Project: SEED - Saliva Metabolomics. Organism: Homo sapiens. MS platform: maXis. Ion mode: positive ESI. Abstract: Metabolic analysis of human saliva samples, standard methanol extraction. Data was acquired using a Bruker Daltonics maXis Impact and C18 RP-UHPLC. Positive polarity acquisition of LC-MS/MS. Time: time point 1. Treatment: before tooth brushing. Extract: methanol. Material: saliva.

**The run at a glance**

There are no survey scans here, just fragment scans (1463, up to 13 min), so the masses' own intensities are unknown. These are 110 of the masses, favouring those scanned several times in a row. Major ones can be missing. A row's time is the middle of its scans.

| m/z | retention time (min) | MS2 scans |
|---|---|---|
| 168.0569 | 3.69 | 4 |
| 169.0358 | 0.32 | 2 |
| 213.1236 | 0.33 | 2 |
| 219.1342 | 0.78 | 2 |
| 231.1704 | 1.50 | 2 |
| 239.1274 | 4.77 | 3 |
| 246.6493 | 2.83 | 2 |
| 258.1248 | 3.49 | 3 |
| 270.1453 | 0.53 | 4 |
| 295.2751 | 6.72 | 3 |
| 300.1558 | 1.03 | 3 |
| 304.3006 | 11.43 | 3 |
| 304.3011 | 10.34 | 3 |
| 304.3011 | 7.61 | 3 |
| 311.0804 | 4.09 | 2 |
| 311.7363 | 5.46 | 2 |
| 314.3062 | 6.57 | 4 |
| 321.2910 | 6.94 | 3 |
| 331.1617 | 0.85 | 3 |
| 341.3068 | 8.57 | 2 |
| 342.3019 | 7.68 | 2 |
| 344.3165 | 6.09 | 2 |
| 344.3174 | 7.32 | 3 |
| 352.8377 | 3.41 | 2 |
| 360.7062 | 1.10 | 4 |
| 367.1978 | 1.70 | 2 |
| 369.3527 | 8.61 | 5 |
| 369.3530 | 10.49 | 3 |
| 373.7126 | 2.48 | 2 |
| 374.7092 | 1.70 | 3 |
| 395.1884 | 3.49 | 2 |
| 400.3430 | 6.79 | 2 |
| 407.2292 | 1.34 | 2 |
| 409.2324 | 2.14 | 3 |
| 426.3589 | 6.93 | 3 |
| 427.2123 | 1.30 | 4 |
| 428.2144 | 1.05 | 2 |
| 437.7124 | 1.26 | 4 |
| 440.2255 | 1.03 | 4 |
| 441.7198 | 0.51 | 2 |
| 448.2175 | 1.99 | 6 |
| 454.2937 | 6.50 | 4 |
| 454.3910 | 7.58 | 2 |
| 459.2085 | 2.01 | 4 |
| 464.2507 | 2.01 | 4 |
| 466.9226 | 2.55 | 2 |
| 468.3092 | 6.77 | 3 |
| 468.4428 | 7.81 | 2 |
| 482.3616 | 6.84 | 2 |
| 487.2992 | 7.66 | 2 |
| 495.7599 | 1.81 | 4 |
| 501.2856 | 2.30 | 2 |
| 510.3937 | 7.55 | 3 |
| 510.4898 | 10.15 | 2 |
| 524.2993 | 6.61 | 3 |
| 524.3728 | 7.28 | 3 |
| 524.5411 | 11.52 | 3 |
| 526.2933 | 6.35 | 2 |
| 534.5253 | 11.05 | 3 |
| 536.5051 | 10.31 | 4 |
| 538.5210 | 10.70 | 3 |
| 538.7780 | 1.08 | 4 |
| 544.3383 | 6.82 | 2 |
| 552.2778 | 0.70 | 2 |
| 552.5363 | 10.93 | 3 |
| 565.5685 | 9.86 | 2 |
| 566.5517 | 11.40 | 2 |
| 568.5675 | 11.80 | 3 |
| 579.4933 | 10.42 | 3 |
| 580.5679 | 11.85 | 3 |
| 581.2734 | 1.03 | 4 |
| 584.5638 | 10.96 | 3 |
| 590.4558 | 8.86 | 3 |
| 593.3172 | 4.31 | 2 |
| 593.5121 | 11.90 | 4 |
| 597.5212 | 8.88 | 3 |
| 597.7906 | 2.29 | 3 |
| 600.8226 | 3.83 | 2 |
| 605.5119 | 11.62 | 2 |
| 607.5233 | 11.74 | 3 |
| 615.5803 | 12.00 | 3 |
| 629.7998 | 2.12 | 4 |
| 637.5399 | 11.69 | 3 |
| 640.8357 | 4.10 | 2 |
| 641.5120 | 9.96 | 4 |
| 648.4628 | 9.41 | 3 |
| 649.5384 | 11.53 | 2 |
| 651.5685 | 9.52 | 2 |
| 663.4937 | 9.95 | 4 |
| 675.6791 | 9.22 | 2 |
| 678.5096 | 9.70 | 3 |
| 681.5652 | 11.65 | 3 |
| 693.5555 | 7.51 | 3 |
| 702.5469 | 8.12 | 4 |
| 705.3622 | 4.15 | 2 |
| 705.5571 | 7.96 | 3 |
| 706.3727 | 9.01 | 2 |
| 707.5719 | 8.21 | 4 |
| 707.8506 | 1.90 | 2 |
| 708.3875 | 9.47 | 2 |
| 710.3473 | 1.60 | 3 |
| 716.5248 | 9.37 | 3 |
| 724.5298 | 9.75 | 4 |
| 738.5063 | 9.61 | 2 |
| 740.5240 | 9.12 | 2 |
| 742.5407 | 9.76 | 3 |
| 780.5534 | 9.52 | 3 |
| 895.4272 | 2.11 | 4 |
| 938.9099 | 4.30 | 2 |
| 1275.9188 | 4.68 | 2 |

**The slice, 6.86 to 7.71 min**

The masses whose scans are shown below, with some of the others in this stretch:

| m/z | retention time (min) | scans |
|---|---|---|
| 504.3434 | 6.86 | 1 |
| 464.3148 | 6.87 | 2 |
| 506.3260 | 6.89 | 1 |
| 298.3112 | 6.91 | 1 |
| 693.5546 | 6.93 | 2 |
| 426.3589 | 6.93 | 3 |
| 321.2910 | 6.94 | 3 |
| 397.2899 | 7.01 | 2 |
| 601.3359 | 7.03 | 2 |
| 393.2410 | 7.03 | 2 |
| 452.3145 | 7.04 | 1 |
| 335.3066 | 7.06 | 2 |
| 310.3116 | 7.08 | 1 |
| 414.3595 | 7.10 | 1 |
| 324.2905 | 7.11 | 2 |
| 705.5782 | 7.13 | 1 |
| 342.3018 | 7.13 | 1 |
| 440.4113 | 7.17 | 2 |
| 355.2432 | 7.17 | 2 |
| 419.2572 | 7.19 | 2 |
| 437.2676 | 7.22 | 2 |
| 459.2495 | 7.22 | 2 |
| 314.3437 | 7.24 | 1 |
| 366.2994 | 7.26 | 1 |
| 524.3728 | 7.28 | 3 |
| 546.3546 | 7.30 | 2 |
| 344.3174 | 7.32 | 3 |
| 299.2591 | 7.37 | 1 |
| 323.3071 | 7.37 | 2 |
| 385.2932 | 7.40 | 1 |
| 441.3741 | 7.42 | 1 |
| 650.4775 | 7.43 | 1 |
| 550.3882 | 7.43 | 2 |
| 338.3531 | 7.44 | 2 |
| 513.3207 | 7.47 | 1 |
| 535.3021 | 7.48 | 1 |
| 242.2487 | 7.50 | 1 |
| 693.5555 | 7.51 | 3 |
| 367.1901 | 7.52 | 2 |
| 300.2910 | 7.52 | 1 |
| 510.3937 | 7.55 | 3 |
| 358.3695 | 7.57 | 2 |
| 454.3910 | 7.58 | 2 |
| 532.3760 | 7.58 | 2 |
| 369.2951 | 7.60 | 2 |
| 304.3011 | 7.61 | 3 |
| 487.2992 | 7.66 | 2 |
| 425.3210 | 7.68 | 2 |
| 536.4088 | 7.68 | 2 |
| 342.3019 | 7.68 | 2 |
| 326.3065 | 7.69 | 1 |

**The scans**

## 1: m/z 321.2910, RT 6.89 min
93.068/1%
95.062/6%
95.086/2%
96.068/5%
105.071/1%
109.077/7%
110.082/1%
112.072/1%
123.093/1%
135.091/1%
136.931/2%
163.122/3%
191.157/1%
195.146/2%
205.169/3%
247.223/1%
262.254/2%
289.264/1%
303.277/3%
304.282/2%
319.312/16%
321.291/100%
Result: Low-mass fragments fit 123.093 C7H11N2+, 105.071 C8H9+, 95.086 C7H11+.

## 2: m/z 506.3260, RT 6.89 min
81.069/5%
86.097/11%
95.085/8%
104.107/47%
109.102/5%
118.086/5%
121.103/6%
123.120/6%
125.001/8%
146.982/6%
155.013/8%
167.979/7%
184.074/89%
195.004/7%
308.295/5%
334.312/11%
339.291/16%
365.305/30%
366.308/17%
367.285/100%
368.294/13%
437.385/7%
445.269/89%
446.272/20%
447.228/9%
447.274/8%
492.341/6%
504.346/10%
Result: Composition C25H49NO7P+; not identified further.
Annotated peaks: 368.294: C18H43NO4P+ | 367.285: C22H39O4+ | 365.305: C23H41O3+ | 339.291: C21H39O3+ | 334.312: C22H40NO+ | 308.295: C20H38NO+ | 184.074: C5H15NO4P+ | 118.086: C5H12NO2+ | 109.102: C8H13+ | 104.107: C5H14NO+ | 95.085: C7H11+ | 86.097: C5H12N+ | 81.069: C6H9+

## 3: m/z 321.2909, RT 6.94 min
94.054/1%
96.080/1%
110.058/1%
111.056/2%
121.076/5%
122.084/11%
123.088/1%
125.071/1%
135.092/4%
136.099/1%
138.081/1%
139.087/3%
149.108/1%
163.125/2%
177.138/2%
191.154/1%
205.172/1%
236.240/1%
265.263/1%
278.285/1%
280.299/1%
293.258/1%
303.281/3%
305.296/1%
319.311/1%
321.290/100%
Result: Best ion formula, uncertain: C20H37N2O+.
Annotated peaks: 321.290: precursor | 303.281: C20H35N2+ (H2O lost) | 278.285: C19H36N+ (HNCO lost) | 265.263: C17H33N2+ (C3H4O lost) | 191.154: C12H19N2+ | 177.138: C11H17N2+ | 149.108: C9H13N2+ | 139.087: C7H11N2O+ | 135.092: C8H11N2+ | 125.071: C6H9N2O+ | 122.084: C7H10N2+• | 121.076: C7H9N2+ | 111.056: C5H7N2O+

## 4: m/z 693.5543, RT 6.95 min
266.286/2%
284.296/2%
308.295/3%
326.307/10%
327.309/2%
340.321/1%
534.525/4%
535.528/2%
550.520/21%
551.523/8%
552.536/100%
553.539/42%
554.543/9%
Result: [M+H]+ of PE-Cer 35:0;O3, C37H77N2O7P.
Annotated peaks: 552.536: C35H70NO3+ | 550.520: C35H68NO3+ | 534.525: C35H68NO2+ | 326.307: C20H40NO2+

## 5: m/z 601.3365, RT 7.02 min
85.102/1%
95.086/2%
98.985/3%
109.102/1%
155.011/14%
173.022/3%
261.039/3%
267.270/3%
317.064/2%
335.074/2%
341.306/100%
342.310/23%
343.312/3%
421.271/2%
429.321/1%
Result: Likely the lipid LPI 18:0 (C27H53O12P, [M+H]+).
Annotated peaks: 341.306: C21H41O3+ | 155.011: C3H8O5P+

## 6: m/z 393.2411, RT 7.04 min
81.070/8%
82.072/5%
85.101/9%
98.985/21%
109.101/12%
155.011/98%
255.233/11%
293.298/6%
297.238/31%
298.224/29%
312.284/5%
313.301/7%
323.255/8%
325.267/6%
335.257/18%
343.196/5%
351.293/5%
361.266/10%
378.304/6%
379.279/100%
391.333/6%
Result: Composition C19H38O6P+; not identified further. A better scan would help confirm this. Some main peaks are unassigned, so the spectrum may be mixed.

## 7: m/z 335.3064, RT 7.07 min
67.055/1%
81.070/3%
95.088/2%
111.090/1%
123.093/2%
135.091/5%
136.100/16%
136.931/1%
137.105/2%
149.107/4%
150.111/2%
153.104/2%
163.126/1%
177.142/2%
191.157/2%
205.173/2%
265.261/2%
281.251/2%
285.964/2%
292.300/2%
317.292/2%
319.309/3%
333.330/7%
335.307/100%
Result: Neutral losses: HNCO to 292.300. Low-mass fragments fit 149.107 C9H13N2+, 135.091 C8H11N2+, 123.093 C7H11N2+, 81.070 C6H9+, 67.055 C5H7+.

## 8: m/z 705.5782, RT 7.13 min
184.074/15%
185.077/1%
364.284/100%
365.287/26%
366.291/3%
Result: Best ion formula, uncertain: C40H78N2NaO6+.
Annotated peaks: 364.284: C20H39NNaO3+

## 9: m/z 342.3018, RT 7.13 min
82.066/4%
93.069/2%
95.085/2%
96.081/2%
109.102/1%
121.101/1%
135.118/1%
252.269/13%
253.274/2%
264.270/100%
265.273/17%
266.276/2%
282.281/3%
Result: Likely the lipid Cer 20:1;O2 (C20H39NO3, [M+H]+).
Annotated peaks: 264.270: C18H34N+ (C2H6O3 lost) | 252.269: C17H34N+ (C3H6O3 lost)

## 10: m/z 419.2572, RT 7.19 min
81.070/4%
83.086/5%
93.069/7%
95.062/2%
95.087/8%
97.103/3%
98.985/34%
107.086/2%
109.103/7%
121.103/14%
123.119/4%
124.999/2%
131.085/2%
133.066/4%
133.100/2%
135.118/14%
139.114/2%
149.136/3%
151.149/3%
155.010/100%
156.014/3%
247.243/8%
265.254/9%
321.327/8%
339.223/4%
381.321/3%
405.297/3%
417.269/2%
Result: Composition C21H40O6P+; not identified further. Likely class: Glycerophospholipids.
Annotated peaks: 265.254: C18H33O+ | 247.243: C18H31+ | 155.010: C3H8O5P+ | 135.118: C10H15+ | 98.985: H4O4P+ | 93.069: C7H9+ | 83.086: C6H11+

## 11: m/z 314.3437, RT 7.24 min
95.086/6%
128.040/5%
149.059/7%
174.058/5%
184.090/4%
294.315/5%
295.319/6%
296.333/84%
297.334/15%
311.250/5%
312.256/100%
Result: Neutral losses: H2O to 296.333. Low-mass fragments fit 95.086 C7H11+.

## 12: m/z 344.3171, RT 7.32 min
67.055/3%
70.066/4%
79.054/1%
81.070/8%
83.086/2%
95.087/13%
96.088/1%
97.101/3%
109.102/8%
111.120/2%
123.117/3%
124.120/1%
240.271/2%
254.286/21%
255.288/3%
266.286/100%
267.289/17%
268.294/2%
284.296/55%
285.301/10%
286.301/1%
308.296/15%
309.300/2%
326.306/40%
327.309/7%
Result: [M+H]+ of Cer 20:0;O2, C20H41NO3.
Annotated peaks: 326.306: C20H40NO2+ (H2O lost) | 308.296: C20H38NO+ (2 H2O lost) | 284.296: C18H38NO+ (C2H4O2 lost) | 266.286: C18H36N+ (C2H6O3 lost) | 254.286: C17H36N+ (C3H6O3 lost) | 109.102: C8H13+ | 95.087: C7H11+ | 81.070: C6H9+ | 70.066: C4H8N+

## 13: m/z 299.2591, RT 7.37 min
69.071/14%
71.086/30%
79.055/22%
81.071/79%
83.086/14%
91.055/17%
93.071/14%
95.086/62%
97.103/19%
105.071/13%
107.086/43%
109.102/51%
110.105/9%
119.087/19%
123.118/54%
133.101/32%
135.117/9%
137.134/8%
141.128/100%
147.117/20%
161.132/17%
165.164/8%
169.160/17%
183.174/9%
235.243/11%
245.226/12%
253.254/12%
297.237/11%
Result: Composition C18H35O3+; not identified further. Likely class: Fatty Acyls.
Annotated peaks: 253.254: C17H33O+ (CH2O2 lost) | 245.226: C18H29+ (3 H2O lost) | 235.243: C17H31+ (CH2O2 + H2O lost) | 183.174: C12H23O+ | 169.160: C11H21O+ | 165.164: C12H21+ | 161.132: C12H17+ | 147.117: C11H15+ | 141.128: C9H17O+ | 137.134: C10H17+ | 135.117: C10H15+ | 133.101: C10H13+ | 123.118: C9H15+ | 119.087: C9H11+ | 109.102: C8H13+ | 107.086: C8H11+ | 105.071: C8H9+ | 95.086: C7H11+ | 93.071: C7H9+ | 91.055: C7H7+ | 83.086: C6H11+ | 81.071: C6H9+ | 79.055: C6H7+ | 71.086: C5H11+

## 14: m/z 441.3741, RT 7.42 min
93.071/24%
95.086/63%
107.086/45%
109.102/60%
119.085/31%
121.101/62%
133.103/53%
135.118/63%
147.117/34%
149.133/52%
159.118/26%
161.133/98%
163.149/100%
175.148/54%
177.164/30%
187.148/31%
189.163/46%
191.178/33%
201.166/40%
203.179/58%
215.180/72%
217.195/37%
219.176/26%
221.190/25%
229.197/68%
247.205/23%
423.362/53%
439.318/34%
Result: Low-mass fragments fit 163.149 C12H19+, 161.133 C12H17+, 159.118 C12H15+, 149.133 C11H17+, 147.117 C11H15+, 135.118 C10H15+, 121.101 C9H13+, 119.085 C9H11+, 109.102 C8H13+, 107.086 C8H11+, 95.086 C7H11+.

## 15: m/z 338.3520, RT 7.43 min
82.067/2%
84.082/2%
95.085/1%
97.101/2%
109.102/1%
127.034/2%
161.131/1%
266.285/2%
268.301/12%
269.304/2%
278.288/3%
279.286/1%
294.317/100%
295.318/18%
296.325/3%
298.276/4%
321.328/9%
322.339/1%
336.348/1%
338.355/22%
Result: C21H44N3+; most likely C21H43N3 as [M+H]+. No structure assigned.
Annotated peaks: 338.355: precursor | 321.328: C21H41N2+ (NH3 lost) | 294.317: C20H40N+ (CH4N2 lost) | 268.301: C18H38N+ (C3H6N2 lost)
Possible structures for C21H43N3 [M+H]+ (probability): CCCCCCCCC=CCCCCCCCCNC(C)C(=N)N (in silico) (0.14) | not listed (0.86)

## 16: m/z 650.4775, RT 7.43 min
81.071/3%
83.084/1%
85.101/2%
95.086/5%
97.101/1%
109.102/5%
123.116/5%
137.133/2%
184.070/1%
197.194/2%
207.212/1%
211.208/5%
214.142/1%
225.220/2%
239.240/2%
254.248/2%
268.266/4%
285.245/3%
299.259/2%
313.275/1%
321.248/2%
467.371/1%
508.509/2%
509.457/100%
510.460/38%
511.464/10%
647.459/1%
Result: [M+H]+ of PE 29:0, C34H68NO8P (rule-based lipid annotation).
Annotated peaks: 509.457: C32H61O4+ | 123.116: C9H15+ | 109.102: C8H13+ | 95.086: C7H11+

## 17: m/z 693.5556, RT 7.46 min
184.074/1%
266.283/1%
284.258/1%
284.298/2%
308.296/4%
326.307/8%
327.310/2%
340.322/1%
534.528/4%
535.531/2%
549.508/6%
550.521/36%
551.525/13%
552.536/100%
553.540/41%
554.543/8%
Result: A weak lead: PE-Cer 35:0;O3, C37H77N2O7P, [M+H]+.
Annotated peaks: 552.536: C35H70NO3+ | 550.521: C35H68NO3+ | 326.307: C20H40NO2+

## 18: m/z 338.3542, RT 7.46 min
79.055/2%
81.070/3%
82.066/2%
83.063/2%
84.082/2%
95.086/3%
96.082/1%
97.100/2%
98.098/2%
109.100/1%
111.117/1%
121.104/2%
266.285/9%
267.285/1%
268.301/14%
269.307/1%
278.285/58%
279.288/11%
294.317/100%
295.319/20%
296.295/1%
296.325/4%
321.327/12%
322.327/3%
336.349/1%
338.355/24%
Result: C21H44N3+; most likely C21H43N3 as [M+H]+. No structure assigned.
Annotated peaks: 321.327: C21H41N2+ (NH3 lost) | 294.317: C20H40N+ (CH4N2 lost) | 278.285: C19H36N+ (C2H8N2 lost) | 268.301: C18H38N+ (C3H6N2 lost) | 266.285: C18H36N+ (C3H8N2 lost)
Possible structures for C21H43N3 [M+H]+ (probability): CCCCCCCCC=CCCCCCCCCNC(C)C(=N)N (in silico) (0.14) | not listed (0.86)

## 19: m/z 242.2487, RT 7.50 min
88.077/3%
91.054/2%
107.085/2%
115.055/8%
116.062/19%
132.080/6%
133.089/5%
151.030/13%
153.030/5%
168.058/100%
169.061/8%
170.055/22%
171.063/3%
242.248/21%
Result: No annotation.

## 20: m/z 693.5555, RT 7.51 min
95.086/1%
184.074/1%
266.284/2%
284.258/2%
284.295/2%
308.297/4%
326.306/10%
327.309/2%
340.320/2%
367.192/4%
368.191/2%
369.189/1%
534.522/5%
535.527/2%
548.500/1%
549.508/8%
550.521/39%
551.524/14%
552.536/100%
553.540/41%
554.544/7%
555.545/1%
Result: A weak lead: PE-Cer 35:0;O3, C37H77N2O7P, [M+H]+.
Annotated peaks: 552.536: C35H70NO3+ | 550.521: C35H68NO3+ | 326.306: C20H40NO2+

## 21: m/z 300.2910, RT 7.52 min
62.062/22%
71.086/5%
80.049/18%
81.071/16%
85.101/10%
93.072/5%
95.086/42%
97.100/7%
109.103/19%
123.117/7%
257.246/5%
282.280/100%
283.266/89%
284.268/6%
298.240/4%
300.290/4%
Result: Neutral losses: H2O to 282.280. Low-mass fragments fit 95.086 C7H11+, 85.101 C6H13+, 80.049 C5H6N+.

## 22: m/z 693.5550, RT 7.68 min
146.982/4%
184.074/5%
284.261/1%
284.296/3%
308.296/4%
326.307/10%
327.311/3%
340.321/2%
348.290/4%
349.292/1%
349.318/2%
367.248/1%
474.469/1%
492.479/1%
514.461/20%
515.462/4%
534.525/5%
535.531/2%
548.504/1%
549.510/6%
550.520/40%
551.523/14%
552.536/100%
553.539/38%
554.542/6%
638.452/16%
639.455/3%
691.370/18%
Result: Composition C37H78N2O7P+; not identified further. Likely class: Organic phosphoric acids and derivatives.
Annotated peaks: 552.536: C35H70NO3+ | 550.520: C35H68NO3+ | 534.525: C35H68NO2+ | 326.307: C20H40NO2+ | 308.296: C20H38NO+ | 184.074: C5H15NO4P+

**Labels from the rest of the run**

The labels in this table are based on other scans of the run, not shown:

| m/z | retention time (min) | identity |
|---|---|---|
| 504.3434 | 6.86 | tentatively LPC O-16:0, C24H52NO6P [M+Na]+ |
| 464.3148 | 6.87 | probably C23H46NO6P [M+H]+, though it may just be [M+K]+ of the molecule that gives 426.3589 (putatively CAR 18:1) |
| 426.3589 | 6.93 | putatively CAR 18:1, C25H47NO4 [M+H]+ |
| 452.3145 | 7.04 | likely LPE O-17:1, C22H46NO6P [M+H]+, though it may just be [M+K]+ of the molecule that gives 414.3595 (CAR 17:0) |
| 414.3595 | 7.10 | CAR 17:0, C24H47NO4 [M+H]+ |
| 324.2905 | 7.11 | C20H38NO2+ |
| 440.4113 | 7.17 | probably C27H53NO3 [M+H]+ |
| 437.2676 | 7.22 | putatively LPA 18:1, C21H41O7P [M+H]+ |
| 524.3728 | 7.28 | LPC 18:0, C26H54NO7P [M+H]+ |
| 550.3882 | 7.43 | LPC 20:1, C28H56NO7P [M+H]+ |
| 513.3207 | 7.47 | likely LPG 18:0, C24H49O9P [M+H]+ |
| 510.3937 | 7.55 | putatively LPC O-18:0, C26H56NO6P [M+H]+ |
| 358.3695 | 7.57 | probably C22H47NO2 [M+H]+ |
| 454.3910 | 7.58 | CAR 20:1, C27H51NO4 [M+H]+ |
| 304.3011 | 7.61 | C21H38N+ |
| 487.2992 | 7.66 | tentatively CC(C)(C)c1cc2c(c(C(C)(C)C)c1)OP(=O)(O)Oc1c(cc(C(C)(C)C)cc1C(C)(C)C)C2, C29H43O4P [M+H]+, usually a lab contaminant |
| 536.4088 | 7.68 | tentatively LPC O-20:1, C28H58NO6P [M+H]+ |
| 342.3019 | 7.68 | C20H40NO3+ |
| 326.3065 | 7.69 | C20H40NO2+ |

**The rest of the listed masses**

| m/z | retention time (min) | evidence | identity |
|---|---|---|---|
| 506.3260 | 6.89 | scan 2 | C25H49NO7P+ |
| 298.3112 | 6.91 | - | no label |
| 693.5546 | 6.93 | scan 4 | PE-Cer 35:0;O3, C37H77N2O7P [M+H]+ |
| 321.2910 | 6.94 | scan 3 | tentatively C20H37N2O+ |
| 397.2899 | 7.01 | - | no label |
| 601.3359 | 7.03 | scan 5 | likely LPI 18:0, C27H53O12P [M+H]+ |
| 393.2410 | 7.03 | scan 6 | probably C19H38O6P+ (the spectrum may be mixed) |
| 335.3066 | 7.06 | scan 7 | no label |
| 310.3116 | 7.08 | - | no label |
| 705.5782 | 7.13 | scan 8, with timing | probably [2M+Na]+ of the molecule that gives 342.3018 (likely Cer 20:1;O2) |
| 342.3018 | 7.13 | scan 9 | likely Cer 20:1;O2, C20H39NO3 [M+H]+ |
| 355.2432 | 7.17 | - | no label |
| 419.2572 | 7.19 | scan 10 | C21H40O6P+ |
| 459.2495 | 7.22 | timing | probably [M+Na]+ of the molecule that gives 437.2676 (putatively LPA 18:1) |
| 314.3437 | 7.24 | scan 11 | no label |
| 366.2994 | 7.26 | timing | probably [M+Na]+ of the molecule that gives 344.3174 (Cer 20:0;O2) |
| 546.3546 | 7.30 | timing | probably [M+Na]+ of the molecule that gives 524.3728 (LPC 18:0) |
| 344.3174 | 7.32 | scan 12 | Cer 20:0;O2, C20H41NO3 [M+H]+ |
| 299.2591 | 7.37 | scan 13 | C18H35O3+ |
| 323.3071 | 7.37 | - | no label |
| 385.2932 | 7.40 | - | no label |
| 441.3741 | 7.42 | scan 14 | no label |
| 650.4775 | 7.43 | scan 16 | PE 29:0, C34H68NO8P [M+H]+ |
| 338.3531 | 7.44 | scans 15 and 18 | probably C21H43N3 [M+H]+ |
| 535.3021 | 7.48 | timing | probably [M+Na]+ of the molecule that gives 513.3207 (likely LPG 18:0) |
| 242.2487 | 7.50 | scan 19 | no label |
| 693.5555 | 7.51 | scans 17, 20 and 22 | tentatively PE-Cer 35:0;O3, C37H77N2O7P [M+H]+ |
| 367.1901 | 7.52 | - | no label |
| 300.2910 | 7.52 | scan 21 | no label |
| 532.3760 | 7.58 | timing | probably [M+Na]+ of the molecule that gives 510.3937 (putatively LPC O-18:0) |
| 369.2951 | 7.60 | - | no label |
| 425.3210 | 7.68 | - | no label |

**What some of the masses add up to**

- At 7.13 min, 2 masses probably come from one molecule, likely Cer 20:1;O2 (C20H39NO3): 342.3018 [M+H]+ and 705.5782 [2M+Na]+.
- At 7.22 min, 2 masses probably come from one molecule, putatively LPA 18:1 (C21H41O7P): 437.2676 [M+H]+ and 459.2495 [M+Na]+.
- At 7.28 min, 2 masses probably come from one molecule, LPC 18:0 (C26H54NO7P): 524.3728 [M+H]+ and 546.3546 [M+Na]+.
- At 7.32 min, 2 masses probably come from one molecule, Cer 20:0;O2 (C20H41NO3): 344.3174 [M+H]+ and 366.2994 [M+Na]+.
- At 7.47 min, 2 masses probably come from one molecule, likely LPG 18:0 (C24H49O9P): 513.3207 [M+H]+ and 535.3021 [M+Na]+.
- At 7.55 min, 2 masses probably come from one molecule, putatively LPC O-18:0 (C26H56NO6P): 510.3937 [M+H]+ and 532.3760 [M+Na]+.